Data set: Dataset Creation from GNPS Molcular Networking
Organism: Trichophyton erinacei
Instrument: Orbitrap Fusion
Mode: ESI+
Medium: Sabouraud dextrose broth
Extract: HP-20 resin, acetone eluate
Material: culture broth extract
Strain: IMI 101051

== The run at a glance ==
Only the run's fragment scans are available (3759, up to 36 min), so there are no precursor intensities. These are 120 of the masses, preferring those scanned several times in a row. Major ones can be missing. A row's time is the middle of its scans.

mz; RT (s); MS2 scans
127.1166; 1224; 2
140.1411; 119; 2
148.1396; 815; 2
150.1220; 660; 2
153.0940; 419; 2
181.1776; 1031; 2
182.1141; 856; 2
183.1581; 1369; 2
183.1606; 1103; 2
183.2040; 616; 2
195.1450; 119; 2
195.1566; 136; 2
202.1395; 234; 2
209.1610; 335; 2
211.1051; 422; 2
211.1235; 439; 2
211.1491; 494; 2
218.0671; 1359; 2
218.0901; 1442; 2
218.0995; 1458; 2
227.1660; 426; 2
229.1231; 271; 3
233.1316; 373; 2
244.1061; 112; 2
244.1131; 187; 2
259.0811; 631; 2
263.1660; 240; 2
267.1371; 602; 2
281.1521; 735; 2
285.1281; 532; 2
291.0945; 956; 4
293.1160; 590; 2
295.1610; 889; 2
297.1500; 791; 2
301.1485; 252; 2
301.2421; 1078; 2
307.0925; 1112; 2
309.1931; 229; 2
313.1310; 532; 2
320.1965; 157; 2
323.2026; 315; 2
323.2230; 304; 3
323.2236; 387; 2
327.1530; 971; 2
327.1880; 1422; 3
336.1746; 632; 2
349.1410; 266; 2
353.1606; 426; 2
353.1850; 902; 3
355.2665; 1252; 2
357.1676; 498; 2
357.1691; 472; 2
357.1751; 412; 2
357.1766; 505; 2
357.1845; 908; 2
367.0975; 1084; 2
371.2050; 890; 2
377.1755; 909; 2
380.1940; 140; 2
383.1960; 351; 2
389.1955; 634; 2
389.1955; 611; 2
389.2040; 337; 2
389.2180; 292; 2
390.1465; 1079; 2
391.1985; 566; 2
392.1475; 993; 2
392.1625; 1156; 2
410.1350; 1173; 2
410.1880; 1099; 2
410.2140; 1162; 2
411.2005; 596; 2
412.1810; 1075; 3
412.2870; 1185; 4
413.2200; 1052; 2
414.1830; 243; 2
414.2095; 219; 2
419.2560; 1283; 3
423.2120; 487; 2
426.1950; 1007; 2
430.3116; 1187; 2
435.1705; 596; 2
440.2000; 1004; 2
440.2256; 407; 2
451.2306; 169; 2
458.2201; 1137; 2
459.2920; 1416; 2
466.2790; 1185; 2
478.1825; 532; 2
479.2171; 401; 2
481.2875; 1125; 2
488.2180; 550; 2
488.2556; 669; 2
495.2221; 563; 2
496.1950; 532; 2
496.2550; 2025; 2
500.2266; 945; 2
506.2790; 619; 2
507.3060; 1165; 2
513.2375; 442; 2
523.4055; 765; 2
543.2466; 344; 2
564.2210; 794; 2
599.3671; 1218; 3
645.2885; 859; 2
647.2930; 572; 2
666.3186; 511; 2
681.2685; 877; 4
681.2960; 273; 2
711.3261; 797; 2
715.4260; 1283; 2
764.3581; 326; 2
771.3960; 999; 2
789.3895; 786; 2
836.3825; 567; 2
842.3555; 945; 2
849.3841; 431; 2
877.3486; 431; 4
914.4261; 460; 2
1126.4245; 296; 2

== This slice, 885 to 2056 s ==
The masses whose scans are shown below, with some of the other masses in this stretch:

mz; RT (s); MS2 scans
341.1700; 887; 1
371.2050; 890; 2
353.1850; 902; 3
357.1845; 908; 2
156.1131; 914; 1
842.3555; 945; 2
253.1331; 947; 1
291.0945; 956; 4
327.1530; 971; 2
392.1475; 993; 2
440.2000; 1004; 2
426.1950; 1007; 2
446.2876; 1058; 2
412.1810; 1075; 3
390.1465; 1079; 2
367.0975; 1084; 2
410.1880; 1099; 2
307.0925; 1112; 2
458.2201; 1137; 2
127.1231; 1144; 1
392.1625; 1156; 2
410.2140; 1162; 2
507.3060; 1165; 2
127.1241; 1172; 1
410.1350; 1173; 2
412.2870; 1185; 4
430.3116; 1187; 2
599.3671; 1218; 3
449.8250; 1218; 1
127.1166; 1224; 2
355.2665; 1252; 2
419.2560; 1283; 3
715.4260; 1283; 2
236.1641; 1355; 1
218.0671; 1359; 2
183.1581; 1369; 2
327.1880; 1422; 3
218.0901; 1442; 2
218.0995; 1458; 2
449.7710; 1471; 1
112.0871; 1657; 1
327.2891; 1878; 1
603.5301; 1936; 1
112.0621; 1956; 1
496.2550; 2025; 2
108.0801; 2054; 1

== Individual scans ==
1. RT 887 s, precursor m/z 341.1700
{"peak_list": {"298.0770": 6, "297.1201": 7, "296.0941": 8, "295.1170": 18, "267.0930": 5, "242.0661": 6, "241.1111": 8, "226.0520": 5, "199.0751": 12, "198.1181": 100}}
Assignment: Ion formula probably C16H25N2O6+. Much of the strong signal is not assigned to this ion.

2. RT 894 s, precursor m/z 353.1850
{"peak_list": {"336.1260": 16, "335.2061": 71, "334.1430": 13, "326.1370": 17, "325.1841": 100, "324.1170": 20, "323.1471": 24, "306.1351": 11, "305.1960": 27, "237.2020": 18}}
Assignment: Ion formula probably C21H25N2O3+. Much of the strong signal is not assigned to this ion.

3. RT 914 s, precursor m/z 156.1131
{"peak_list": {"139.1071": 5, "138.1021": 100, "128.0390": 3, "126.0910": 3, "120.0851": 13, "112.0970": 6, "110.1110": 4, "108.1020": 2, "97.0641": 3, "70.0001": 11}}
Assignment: Ion C7H14N3O+, likely [M+H]+ of C7H13N3O; structure open.
Peak assignments: 138.1021: C7H12N3+ (loss of H2O)

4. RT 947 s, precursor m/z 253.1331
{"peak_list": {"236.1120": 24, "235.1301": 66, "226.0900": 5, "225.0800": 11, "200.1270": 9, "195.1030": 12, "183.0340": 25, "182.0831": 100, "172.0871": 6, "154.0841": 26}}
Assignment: Ion C16H17N2O+, likely [M+H]+ of C16H16N2O; structure open. Much of the strong signal is not assigned to this ion.

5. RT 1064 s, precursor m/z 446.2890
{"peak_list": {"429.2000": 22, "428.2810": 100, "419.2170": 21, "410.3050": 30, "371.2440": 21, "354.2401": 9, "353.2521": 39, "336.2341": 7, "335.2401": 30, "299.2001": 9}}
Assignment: Ion formula probably C26H40NO5+.
Peak assignments: 428.2810: C26H38NO4+ (loss of H2O) | 336.2341: C23H30NO+ | 335.2401: C24H31O+ | 299.2001: C20H27O2+ (loss of C6H13NO3)
Structure candidates for C26H41NO6 [M+H-H2O]+, most likely first: 7-oxo-glycodeoxycholate, CC(CCC(=O)NCC(=O)O)C1CCC2C3C(=O)CC4CC(O)CCC4(C)C3CC(O)C12C 0.10 | not listed 0.90

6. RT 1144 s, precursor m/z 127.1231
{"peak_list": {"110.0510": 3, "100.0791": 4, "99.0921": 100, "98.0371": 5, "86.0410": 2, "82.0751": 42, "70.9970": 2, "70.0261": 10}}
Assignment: The ion is C7H15N2+.
Peak assignments: 99.0921: C5H11N2+ (loss of C2H4)

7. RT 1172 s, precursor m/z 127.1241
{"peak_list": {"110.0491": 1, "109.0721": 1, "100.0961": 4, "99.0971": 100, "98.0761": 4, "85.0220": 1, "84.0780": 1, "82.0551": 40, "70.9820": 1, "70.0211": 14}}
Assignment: Ion formula probably C7H15N2+. This scan alone may not settle the call. Much of the strong signal is not assigned to this ion.

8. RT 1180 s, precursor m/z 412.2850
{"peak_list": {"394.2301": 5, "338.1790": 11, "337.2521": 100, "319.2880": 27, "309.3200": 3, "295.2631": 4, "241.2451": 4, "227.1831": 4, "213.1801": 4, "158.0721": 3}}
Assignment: Ion formula probably C26H38NO3+.
Peak assignments: 337.2521: C24H33O+ (loss of C2H5NO2)

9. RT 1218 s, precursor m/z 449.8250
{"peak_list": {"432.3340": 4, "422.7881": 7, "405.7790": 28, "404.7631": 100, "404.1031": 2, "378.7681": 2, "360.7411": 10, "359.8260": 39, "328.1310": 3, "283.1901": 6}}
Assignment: Likely inorganic or metal-containing ion.

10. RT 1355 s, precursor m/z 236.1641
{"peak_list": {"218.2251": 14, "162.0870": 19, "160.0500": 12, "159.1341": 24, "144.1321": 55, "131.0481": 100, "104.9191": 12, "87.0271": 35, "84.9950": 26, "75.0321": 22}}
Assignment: Ion formula probably C14H22NO2+. Much of the strong signal is not assigned to this ion.

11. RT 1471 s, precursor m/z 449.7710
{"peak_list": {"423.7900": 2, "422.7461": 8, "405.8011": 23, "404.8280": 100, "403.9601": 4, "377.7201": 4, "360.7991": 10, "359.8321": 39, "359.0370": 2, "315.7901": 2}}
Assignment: Likely inorganic or metal-containing ion.

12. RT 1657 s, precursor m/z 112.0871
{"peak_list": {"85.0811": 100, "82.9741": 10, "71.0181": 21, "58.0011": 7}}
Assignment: Ion formula probably C5H10N3+. Much of the strong signal is not assigned to this ion.

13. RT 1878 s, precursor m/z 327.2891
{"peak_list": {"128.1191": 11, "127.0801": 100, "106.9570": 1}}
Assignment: Ion formula probably C20H39O3+. Much of the strong signal is not assigned to this ion.

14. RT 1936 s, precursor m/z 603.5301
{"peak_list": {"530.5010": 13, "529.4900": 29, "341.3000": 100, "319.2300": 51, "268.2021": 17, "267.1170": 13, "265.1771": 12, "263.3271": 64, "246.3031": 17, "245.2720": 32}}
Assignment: Ion formula probably C39H71O4+. Much of the strong signal is not assigned to this ion.

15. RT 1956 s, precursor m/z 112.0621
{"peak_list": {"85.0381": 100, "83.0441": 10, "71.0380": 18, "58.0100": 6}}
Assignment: Ion formula probably C3H6N5+.
Structure candidates for C3H5N5 [M+H]+, most likely first: 1,3,5-Triazine-2,4-diamine, Nc1ncnc(N)n1 0.32 | not listed 0.68

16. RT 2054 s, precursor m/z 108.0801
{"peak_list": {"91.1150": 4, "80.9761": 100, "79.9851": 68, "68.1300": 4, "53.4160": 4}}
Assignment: Ion formula probably C7H10N+. Much of the strong signal is not assigned to this ion.

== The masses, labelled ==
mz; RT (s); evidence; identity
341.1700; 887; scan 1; tentatively C16H25N2O6+ (the spectrum may be mixed)
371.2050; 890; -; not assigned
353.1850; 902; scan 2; tentatively C21H25N2O3+ (the spectrum may be mixed)
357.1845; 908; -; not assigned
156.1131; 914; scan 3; probably C7H13N3O [M+H]+
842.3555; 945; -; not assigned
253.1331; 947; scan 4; probably C16H16N2O [M+H]+ (the spectrum may be mixed)
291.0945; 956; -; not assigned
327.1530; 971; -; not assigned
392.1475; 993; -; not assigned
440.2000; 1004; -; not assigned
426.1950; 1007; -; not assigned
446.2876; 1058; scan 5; tentatively C26H40NO5+
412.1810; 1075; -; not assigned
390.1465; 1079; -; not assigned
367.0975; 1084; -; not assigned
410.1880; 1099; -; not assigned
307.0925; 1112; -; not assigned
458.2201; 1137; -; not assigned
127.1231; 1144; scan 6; C7H15N2+
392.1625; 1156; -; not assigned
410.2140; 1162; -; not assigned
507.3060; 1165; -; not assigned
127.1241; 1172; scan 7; tentatively C7H15N2+ (the spectrum may be mixed)
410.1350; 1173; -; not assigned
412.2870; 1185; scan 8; tentatively C26H38NO3+
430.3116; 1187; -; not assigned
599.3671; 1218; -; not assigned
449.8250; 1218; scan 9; probably an inorganic or metal-containing ion
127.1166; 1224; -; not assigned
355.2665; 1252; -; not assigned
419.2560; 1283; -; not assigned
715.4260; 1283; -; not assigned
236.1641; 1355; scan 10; tentatively C14H22NO2+ (the spectrum may be mixed)
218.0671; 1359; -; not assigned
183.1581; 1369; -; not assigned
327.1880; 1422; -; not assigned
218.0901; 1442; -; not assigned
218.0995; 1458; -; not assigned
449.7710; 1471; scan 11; probably an inorganic or metal-containing ion
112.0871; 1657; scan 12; tentatively C5H10N3+ (the spectrum may be mixed)
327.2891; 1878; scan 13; tentatively C20H39O3+ (the spectrum may be mixed)
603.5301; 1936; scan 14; tentatively C39H71O4+ (the spectrum may be mixed)
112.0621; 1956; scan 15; tentatively C3H6N5+
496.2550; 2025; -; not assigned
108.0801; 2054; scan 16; tentatively C7H10N+ (the spectrum may be mixed)